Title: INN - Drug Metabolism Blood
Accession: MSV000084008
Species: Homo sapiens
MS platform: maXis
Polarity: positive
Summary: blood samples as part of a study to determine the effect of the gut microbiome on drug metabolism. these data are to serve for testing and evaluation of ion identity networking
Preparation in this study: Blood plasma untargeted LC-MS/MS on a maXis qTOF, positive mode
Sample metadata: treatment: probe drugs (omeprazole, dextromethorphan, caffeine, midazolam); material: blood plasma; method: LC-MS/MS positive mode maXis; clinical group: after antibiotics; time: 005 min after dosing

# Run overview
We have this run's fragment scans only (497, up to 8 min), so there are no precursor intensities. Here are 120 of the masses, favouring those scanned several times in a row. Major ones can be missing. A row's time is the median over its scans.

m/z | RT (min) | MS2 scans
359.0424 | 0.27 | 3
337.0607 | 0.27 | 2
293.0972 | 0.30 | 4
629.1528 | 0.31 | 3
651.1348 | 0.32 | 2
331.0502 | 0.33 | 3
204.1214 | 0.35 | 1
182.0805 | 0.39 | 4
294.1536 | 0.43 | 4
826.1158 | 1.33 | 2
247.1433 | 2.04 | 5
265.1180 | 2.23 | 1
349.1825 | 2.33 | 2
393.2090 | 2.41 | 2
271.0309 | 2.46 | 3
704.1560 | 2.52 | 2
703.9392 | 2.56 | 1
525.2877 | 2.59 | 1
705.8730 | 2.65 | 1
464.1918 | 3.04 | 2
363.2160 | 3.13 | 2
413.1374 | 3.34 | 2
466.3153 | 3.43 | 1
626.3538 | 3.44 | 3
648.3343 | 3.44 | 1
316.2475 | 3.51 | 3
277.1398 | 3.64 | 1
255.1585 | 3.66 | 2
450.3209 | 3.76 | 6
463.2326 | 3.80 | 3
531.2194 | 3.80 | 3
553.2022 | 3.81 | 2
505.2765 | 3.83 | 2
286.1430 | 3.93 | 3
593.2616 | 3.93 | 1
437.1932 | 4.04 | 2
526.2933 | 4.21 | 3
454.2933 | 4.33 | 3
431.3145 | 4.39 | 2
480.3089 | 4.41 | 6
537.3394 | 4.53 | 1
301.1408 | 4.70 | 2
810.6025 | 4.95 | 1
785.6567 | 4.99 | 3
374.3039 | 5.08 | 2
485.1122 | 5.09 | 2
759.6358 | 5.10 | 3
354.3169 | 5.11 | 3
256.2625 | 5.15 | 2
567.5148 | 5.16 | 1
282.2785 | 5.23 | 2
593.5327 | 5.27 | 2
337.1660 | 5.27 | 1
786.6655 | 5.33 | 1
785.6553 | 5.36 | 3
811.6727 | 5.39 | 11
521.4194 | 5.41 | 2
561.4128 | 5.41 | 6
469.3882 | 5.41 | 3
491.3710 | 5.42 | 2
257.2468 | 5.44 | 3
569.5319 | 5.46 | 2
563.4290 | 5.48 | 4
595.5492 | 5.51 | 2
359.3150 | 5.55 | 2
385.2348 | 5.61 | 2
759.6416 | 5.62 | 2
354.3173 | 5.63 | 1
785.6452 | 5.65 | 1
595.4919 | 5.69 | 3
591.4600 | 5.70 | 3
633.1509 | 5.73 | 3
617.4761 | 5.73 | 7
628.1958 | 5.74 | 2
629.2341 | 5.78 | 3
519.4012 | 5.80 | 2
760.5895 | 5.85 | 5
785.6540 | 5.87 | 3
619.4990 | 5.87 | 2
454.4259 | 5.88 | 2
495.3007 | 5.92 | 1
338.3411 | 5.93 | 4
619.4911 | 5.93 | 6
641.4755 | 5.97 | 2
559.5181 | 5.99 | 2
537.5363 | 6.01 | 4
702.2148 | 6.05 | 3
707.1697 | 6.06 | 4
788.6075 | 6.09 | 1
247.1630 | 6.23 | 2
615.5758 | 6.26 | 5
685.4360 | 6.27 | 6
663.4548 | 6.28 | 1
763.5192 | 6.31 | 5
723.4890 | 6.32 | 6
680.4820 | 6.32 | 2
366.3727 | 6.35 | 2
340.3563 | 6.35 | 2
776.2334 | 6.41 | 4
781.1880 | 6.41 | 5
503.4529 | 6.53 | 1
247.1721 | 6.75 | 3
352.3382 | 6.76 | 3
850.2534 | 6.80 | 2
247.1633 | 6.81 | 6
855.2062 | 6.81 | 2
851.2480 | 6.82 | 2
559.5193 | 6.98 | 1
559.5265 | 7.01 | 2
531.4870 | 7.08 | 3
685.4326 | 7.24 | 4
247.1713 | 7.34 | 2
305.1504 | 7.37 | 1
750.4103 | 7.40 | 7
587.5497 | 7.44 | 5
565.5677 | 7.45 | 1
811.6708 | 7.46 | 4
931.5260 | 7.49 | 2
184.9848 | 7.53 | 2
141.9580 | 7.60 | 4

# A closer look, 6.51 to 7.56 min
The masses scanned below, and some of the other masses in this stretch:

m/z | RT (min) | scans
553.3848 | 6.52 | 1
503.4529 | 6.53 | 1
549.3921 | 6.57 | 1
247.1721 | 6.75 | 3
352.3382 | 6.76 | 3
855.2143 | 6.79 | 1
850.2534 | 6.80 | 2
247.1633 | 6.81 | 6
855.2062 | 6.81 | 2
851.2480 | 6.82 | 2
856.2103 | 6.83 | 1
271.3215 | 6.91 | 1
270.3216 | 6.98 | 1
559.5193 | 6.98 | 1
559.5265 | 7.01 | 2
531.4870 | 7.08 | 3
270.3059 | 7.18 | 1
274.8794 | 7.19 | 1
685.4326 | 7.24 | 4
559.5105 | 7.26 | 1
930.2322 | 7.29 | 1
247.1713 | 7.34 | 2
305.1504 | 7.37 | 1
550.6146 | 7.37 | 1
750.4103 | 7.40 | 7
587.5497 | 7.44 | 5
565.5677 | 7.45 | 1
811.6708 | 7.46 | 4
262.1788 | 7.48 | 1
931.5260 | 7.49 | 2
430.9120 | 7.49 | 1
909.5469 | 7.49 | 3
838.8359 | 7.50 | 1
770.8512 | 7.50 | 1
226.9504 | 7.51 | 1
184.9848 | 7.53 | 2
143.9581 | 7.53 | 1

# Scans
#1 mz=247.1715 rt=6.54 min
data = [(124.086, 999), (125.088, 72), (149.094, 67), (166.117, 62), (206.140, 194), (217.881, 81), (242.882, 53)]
Best ion formula, uncertain: C16H23O2+. A better scan would help confirm this. Much of the strong signal is not assigned to this ion.

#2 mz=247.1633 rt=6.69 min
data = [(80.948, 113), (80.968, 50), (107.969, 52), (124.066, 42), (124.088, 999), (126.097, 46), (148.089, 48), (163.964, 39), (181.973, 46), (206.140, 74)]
The ion at 124.088 would be the monomer if this is a proton-bound dimer. No formula scored well. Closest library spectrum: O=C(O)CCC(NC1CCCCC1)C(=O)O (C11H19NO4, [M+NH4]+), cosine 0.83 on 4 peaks; too weak to name it.

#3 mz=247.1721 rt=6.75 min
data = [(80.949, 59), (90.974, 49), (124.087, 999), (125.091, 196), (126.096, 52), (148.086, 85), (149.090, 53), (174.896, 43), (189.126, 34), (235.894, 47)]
Best ion formula, uncertain: C16H23O2+. A better scan would help confirm this.

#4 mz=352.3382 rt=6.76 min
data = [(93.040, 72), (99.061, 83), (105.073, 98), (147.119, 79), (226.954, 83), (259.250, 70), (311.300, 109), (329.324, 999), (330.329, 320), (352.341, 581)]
No formula scored well. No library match.

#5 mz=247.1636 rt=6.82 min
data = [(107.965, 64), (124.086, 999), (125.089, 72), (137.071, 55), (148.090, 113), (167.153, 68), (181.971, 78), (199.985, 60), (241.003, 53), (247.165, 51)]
Best ion formula, uncertain: C12H19N6+. A better scan would help confirm this.
Peaks:
- 124.086 C6H10N3+
- 247.165 C12H19N6+ (precursor)

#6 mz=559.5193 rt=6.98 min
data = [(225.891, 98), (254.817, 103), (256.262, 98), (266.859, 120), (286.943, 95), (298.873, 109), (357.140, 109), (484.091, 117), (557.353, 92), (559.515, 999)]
Ion formula C34H68N2NaO2+; adduct and structure open. This ion alone may not settle the call.

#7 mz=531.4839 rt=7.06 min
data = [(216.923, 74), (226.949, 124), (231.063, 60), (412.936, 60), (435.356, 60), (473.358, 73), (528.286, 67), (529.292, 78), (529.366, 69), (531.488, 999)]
Ion formula C32H64N2NaO2+; adduct and structure open. This ion alone may not settle the call.

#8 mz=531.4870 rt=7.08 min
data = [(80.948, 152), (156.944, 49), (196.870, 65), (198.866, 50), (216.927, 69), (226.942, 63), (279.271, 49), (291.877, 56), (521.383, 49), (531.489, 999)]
Ion formula C32H64N2NaO2+; adduct and structure open. This ion alone may not settle the call.

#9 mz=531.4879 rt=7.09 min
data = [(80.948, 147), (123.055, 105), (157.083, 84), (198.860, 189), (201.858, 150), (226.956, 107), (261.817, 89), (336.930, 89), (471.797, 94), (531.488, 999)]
Ion formula C32H64N2NaO2+; adduct and structure open. This ion alone may not settle the call.

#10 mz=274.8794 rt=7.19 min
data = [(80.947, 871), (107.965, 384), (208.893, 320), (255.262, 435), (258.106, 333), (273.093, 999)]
Reads as inorganic or metal-containing ion. A better scan would help confirm this.

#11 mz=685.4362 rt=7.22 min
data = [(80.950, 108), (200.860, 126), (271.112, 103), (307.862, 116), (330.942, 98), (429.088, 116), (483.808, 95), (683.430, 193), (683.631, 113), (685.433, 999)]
Reads as siloxane background ion. A better scan would help confirm this.

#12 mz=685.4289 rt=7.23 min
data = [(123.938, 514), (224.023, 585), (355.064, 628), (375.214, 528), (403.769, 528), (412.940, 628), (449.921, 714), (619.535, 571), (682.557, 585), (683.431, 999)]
Reads as siloxane background ion. A better scan would help confirm this.

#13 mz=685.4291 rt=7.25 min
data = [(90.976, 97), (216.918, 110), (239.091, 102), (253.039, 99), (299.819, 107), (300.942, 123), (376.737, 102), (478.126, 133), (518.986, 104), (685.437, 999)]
Reads as siloxane background ion. A better scan would help confirm this.

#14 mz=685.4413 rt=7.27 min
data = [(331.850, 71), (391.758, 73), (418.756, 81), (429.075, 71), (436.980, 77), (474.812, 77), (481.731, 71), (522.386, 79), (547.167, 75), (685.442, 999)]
Reads as siloxane background ion. A better scan would help confirm this.

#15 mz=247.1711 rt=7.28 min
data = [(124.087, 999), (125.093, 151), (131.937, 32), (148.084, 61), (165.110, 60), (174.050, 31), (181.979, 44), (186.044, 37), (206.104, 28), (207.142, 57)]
Best ion formula, uncertain: C16H23O2+. A better scan would help confirm this.

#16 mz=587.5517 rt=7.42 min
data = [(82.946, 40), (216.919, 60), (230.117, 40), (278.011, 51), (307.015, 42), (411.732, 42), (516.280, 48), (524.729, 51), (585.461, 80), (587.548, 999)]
Ion formula C36H72N2NaO2+; adduct and structure open. This ion alone may not settle the call.

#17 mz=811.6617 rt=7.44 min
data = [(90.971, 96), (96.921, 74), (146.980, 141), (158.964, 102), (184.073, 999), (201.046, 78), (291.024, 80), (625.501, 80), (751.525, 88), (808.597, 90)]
Likely formula C47H91N2O6P ([M+H]+, ion C47H92N2O6P+). A better scan would help confirm this.
Peaks:
- 184.073 C5H15NO4P+

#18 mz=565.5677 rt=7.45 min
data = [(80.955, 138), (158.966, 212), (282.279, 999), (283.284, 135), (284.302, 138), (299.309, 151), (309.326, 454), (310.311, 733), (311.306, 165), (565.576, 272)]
Best ion formula, uncertain: C36H73N2O2+.
Peaks:
- 282.279 C18H36NO+
- 299.309 C18H39N2O+
- 309.326 C20H41N2+
- 310.311 C20H40NO+
- 311.306 C19H39N2O+
Candidates for C36H72N2O2 [M+H]+, with the chance of each:
- N-[2-(hexadecanoylamino)ethyl]octadecanamide, CCCCCCCCCCCCCCCCCC(=O)NCCNC(=O)CCCCCCCCCCCCCCC, p=0.33
- N-[4-(hexadecanoylamino)butyl]hexadecanamide, CCCCCCCCCCCCCCCC(=O)NCCCCNC(=O)CCCCCCCCCCCCCCC, p=0.08
- none of these, p=0.59

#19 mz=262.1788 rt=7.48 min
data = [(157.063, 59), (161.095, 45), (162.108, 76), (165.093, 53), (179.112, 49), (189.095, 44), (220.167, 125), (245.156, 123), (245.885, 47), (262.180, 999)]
Best ion formula, uncertain: C16H24NO2+. A better scan would help confirm this.

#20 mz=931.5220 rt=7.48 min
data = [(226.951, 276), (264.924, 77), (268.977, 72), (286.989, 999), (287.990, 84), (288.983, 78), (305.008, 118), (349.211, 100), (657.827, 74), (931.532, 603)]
Tentatively the lipid PI 40:7 (C49H81O13P, [M+Na]+). A better scan would help confirm this.

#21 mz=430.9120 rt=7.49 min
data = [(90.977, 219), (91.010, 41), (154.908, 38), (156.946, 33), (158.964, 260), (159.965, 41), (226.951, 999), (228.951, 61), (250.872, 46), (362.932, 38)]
Reads as salt cluster ion.

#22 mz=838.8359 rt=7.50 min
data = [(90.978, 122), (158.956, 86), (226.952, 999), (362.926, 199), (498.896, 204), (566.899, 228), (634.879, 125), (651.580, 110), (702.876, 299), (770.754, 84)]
Reads as salt cluster ion. A better scan would help confirm this.

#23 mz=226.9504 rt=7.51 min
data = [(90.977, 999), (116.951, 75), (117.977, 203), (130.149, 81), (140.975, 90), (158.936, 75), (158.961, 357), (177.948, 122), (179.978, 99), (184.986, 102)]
Reads as salt cluster ion.

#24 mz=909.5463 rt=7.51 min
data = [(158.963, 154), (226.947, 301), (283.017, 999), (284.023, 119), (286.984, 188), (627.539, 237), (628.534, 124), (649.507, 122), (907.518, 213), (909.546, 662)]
Elutes with scan 20, and together they fit one molecule, C49H81O13P, as [M+Na]+ there and [M+H]+ here. Without that clue: Likely the lipid PI 38:4 (C47H83O13P, [M+Na]+).

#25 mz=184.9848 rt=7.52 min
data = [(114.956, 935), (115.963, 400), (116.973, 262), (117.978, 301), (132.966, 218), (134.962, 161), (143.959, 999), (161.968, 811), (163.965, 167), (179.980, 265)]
Reads as inorganic or metal-containing ion.

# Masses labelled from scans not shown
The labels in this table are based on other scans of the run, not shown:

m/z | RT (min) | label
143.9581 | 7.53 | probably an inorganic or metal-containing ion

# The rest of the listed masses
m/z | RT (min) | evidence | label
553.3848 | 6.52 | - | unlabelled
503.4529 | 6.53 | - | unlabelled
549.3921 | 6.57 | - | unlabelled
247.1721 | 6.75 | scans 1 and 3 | tentatively C16H23O2+ (the spectrum may be mixed)
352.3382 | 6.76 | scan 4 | unlabelled
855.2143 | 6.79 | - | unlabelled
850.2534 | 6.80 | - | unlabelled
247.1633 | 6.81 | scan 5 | tentatively C12H19N6+
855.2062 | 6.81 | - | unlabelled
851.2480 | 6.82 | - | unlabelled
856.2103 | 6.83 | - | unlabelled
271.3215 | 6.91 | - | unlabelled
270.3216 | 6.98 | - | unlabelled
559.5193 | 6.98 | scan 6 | probably C34H68N2NaO2+
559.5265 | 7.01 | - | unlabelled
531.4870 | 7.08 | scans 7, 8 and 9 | probably C32H64N2NaO2+
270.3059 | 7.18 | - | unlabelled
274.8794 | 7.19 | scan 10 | probably an inorganic or metal-containing ion
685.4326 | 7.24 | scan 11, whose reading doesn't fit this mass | unlabelled
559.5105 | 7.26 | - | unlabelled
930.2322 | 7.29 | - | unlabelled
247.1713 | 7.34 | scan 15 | tentatively C16H23O2+
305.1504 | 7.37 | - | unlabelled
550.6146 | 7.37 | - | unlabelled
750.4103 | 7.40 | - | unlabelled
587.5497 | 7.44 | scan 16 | probably C36H72N2NaO2+
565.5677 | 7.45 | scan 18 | tentatively C36H73N2O2+
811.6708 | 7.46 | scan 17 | probably C47H91N2O6P [M+H]+
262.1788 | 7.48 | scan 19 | tentatively C16H24NO2+
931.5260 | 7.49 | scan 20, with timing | tentatively PI 40:7, C49H81O13P [M+Na]+, though it may just be [M+2Na-H]+ of the molecule that gives 909.5469 (likely PI 38:4)
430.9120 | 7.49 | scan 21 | probably a salt cluster ion
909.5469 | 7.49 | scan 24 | likely PI 38:4, C47H83O13P [M+Na]+
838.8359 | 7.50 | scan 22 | probably a salt cluster ion
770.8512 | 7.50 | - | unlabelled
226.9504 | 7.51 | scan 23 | probably a salt cluster ion
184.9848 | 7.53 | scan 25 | probably an inorganic or metal-containing ion